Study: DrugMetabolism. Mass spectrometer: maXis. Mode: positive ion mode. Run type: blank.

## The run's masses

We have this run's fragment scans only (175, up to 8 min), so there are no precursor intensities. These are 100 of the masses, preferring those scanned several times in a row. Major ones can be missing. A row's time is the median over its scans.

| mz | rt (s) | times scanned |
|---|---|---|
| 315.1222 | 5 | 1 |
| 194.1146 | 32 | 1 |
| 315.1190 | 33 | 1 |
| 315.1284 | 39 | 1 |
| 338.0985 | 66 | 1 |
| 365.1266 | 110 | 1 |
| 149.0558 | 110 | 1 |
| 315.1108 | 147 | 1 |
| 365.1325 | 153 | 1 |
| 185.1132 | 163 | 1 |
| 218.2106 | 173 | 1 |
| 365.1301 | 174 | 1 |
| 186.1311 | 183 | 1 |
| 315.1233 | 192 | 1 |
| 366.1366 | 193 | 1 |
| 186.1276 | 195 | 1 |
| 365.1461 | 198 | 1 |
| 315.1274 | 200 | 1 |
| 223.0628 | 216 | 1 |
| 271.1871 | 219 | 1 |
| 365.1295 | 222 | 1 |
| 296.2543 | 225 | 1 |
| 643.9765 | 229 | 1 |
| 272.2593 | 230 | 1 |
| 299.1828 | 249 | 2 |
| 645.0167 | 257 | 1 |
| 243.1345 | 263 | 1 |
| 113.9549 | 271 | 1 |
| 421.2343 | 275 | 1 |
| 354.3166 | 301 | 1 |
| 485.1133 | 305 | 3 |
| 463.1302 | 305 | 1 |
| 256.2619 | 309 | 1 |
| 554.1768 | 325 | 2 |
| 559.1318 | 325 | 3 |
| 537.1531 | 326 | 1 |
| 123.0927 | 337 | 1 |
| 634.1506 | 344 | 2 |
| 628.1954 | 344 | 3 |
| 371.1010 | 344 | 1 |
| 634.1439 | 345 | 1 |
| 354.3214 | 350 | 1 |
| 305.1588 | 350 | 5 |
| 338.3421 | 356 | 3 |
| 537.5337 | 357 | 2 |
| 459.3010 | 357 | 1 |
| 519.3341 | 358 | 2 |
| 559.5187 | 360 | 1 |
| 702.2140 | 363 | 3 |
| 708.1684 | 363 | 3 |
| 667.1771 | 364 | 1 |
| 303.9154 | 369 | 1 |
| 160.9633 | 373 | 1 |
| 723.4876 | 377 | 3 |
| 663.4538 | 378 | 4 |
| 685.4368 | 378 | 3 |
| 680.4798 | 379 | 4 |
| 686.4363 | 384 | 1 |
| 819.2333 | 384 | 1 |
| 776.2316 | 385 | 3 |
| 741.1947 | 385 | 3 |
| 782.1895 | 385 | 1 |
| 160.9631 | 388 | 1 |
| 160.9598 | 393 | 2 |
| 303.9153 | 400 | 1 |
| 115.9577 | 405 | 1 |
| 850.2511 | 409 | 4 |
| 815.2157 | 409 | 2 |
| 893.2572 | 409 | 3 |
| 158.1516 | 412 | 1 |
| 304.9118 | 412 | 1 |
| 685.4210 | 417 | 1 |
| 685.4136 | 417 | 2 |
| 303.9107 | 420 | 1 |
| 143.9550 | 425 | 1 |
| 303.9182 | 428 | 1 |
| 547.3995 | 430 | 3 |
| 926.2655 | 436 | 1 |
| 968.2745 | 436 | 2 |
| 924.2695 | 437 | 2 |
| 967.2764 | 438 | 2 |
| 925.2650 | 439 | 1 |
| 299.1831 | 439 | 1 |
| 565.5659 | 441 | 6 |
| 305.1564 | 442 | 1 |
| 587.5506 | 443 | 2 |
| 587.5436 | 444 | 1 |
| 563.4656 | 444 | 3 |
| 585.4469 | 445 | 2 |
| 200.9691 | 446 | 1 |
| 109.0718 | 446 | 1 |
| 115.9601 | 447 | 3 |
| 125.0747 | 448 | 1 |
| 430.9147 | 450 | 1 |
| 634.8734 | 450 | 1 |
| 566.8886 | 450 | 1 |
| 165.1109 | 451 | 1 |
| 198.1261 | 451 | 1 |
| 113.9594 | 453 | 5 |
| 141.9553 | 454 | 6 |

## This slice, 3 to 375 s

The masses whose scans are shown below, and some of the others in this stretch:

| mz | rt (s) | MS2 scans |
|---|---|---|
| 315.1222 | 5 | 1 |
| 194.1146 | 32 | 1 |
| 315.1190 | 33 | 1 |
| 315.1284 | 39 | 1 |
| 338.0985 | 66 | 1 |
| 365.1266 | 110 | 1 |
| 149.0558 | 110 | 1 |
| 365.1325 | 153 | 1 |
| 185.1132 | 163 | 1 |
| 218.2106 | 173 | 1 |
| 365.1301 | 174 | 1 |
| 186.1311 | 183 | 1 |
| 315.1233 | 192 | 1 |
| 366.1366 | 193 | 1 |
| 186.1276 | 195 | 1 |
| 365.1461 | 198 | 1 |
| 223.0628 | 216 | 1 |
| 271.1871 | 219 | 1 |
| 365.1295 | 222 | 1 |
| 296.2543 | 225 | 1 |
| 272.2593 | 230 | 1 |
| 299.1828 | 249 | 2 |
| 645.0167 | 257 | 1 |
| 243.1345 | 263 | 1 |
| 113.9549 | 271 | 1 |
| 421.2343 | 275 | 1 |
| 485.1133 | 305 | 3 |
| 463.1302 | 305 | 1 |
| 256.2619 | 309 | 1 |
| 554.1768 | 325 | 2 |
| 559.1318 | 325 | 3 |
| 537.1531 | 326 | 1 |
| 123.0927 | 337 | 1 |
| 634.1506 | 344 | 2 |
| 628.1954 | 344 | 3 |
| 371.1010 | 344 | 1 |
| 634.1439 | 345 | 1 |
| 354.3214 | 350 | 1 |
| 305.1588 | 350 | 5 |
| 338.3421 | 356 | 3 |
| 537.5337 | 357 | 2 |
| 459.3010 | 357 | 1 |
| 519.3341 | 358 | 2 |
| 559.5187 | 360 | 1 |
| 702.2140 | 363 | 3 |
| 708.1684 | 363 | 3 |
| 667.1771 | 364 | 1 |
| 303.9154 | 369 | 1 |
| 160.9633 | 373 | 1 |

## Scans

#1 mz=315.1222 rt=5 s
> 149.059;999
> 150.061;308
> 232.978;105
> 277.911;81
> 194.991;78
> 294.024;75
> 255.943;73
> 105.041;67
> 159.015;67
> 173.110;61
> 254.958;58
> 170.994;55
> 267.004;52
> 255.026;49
Likely Diethylene glycol dibenzoate, O=C(OCCOCCOC(=O)c1ccccc1)c1ccccc1 (C18H18O5, [M+H]+). This scan alone may not settle the call. Confidence 0.82.
Possible structures for C18H18O5 [M+H]+ (probability): Diethylene glycol dibenzoate, O=C(OCCOCCOC(=O)c1ccccc1)c1ccccc1 0.82; not listed 0.18
Peaks: 149.059: C9H9O2+ (*CCOC(=O)c1ccccc1)

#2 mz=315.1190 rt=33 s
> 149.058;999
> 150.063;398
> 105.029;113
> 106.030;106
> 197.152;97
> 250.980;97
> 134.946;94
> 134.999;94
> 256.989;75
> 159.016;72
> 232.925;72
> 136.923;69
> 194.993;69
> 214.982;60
Likely Diethylene glycol dibenzoate, O=C(OCCOCCOC(=O)c1ccccc1)c1ccccc1 (C18H18O5, [M+H]+). This scan alone may not settle the call. Confidence 0.77.
Possible structures for C18H18O5 [M+H]+ (probability): Diethylene glycol dibenzoate, O=C(OCCOCCOC(=O)c1ccccc1)c1ccccc1 0.77; not listed 0.23
Peaks: 149.058: C9H9O2+ (*CCOC(=O)c1ccccc1)

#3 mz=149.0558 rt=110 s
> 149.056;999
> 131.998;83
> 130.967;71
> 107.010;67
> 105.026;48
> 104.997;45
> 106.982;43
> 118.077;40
Best ion formula, uncertain: C7H10NaO2+. This scan alone may not settle the call.

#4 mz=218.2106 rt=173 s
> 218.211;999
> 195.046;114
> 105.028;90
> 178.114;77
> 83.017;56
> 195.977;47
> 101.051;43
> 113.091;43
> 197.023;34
Best ion formula, uncertain: C12H28NO2+. This scan alone may not settle the call.

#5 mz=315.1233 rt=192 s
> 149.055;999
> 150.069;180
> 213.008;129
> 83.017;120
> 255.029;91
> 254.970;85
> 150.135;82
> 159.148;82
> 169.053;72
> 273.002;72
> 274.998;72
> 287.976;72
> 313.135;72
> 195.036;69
Best ion formula, uncertain: C18H19O5+. This scan alone may not settle the call. Much of the strong signal is not assigned to this ion.

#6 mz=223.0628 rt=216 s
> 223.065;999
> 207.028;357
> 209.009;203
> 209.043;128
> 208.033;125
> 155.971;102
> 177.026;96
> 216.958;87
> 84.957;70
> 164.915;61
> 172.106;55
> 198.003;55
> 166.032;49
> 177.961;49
Likely siloxane background ion. This scan alone may not settle the call. Confidence 0.93.

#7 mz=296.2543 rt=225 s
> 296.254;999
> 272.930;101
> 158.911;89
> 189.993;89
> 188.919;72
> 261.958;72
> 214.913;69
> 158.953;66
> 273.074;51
Best ion formula, uncertain: C16H35NNaO2+. Another ion of the same compound would help confirm this.

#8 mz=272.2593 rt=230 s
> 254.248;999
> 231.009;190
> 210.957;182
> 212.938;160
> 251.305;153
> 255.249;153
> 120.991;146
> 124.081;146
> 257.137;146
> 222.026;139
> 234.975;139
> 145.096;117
Mass differences fit H2O to 254.248. Ranked ion formulas (unconfirmed): C16H34NO2+, score 0.32. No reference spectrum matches.

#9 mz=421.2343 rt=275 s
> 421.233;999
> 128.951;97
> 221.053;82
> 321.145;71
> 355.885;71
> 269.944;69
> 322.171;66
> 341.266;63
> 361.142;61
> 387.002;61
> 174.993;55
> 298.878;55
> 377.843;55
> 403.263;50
Best ion formula, uncertain: C18H39NaO7P+.

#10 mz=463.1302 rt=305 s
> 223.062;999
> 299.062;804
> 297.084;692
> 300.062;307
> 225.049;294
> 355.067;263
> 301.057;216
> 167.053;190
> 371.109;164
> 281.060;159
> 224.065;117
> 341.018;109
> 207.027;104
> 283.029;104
Likely siloxane background ion. Confidence 0.56.

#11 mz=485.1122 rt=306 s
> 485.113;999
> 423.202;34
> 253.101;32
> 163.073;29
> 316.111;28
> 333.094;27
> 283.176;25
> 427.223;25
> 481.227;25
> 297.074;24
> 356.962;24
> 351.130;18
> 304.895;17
Best ion formula, uncertain: C23H21F3N2NaO3S+. Another ion of the same compound would help confirm this. Confidence 0.81.

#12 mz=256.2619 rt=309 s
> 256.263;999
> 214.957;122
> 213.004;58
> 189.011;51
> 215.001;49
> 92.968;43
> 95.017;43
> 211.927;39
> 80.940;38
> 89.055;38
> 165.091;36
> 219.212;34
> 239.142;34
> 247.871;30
Best ion formula, uncertain: C16H34NO+. This scan alone may not settle the call.

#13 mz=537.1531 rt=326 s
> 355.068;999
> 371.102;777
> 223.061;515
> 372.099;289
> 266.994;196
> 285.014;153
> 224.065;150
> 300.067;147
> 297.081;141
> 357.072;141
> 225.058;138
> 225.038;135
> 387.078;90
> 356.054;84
Likely siloxane background ion. Confidence 0.95.

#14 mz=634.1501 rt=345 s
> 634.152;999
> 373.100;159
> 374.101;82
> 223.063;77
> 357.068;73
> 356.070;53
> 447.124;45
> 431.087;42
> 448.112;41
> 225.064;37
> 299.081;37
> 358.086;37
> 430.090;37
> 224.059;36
Best ion formula, uncertain: C27H30NaO16+. What was isolated is the M+1 isotope of that ion. Confidence 0.64.

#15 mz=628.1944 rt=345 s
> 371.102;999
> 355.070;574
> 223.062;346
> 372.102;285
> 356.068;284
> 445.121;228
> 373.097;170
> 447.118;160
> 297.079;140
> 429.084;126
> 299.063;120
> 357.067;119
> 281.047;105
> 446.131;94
Likely siloxane background ion. Confidence 0.95.

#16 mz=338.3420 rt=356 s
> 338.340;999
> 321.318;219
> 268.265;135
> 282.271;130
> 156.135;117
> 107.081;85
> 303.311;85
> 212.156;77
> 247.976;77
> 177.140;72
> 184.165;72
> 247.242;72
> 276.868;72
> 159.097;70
Ion formula C22H44NO+; adduct and structure open. This scan alone may not settle the call.

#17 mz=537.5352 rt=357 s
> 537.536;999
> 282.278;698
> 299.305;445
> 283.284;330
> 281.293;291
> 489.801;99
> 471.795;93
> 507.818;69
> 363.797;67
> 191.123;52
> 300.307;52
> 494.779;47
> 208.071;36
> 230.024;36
[M+H]+ of C34H68N2O2; a weak lead is N-[2-(hexadecanoylamino)ethyl]hexadecanamide, CCCCCCCCCCCCCCCC(=O)NCCNC(=O)CCCCCCCCCCCCCCC or something close to it. Confidence 0.63. Class: Fatty Acyls. This scan alone may not settle the call.
Peaks: 537.536: C34H69N2O2+ precursor; 299.305: C18H39N2O+; 282.278: C18H36NO+; 281.293: C18H37N2+

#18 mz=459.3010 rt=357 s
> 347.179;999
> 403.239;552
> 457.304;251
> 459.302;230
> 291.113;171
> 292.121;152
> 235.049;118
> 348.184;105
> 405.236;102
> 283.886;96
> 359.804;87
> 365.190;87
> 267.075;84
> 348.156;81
Best ion formula, uncertain: C30H39N2O2+. This scan alone may not settle the call.

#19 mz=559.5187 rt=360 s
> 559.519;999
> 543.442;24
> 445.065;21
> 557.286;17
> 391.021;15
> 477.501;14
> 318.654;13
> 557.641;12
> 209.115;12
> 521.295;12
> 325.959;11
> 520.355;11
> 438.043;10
Comes out with scan 17, and together they fit one molecule, C34H68N2O2, as [M+H]+ there and [M+Na]+ here. The ion is then C34H68N2NaO2+.

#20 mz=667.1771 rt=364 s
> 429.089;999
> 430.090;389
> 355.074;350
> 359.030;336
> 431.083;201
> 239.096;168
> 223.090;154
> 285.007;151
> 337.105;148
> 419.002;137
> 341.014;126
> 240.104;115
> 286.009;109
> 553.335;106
Likely siloxane background ion. This scan alone may not settle the call. Confidence 0.93.

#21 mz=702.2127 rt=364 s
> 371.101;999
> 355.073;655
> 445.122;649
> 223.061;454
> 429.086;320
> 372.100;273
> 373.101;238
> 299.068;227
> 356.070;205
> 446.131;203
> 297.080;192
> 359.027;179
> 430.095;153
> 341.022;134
Likely siloxane background ion. Confidence 0.95.

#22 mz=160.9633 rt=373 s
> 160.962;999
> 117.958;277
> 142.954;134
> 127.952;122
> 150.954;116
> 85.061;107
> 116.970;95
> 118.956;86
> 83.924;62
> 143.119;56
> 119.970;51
Likely inorganic or metal-containing ion. Confidence 0.80.

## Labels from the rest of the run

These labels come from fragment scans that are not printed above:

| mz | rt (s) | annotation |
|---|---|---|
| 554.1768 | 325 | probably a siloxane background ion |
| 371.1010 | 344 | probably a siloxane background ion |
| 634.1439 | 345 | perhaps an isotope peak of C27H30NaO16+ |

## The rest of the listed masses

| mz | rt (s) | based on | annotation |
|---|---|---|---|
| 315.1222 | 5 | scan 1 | likely Diethylene glycol dibenzoate, C18H18O5 [M+H]+, usually a lab contaminant |
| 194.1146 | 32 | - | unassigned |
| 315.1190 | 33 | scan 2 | likely Diethylene glycol dibenzoate, C18H18O5 [M+H]+, usually a lab contaminant |
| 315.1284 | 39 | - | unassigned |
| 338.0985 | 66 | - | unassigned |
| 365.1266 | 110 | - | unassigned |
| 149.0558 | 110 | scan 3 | tentatively C7H10NaO2+ |
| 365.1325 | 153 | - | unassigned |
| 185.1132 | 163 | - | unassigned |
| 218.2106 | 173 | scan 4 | tentatively C12H28NO2+ |
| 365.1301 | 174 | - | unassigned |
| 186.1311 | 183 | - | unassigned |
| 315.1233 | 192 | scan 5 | tentatively C18H19O5+ (the spectrum may be mixed) |
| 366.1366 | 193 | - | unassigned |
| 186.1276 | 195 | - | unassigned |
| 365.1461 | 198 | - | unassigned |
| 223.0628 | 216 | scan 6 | probably a siloxane background ion |
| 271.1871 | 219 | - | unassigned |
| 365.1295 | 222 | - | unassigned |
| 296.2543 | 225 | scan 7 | tentatively C16H35NNaO2+ |
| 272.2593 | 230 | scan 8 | unassigned |
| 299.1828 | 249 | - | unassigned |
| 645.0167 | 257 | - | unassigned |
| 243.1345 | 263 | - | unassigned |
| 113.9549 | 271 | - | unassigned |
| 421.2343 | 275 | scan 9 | tentatively C18H39NaO7P+ |
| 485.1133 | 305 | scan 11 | tentatively C23H21F3N2NaO3S+ |
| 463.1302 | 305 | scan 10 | probably a siloxane background ion |
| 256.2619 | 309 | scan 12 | tentatively C16H34NO+ |
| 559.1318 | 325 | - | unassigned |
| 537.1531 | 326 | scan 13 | probably a siloxane background ion |
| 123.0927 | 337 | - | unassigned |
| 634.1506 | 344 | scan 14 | perhaps an isotope peak of C27H30NaO16+ |
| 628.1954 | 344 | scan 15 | probably a siloxane background ion |
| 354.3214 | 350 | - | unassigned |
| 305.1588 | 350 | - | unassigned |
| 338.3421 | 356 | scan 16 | probably C22H44NO+ |
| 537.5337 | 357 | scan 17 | tentatively N-[2-(hexadecanoylamino)ethyl]hexadecanamide or an isomer, C34H68N2O2 [M+H]+, usually a lab contaminant |
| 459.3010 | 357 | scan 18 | tentatively C30H39N2O2+ |
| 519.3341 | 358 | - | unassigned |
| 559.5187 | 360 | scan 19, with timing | probably [M+Na]+ of the molecule that gives 537.5337 (tentatively N-[2-(hexadecanoylamino)ethyl]hexadecanamide or an isomer), usually a lab contaminant |
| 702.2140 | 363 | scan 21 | probably a siloxane background ion |
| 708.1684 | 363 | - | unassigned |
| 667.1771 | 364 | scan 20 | probably a siloxane background ion |
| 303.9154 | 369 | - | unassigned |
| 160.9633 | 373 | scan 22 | probably an inorganic or metal-containing ion |

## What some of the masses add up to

- At 357 s, 2 masses probably come from one molecule, tentatively N-[2-(hexadecanoylamino)ethyl]hexadecanamide or an isomer (C34H68N2O2), usually a lab contaminant: 537.5337 [M+H]+ and 559.5187 [M+Na]+.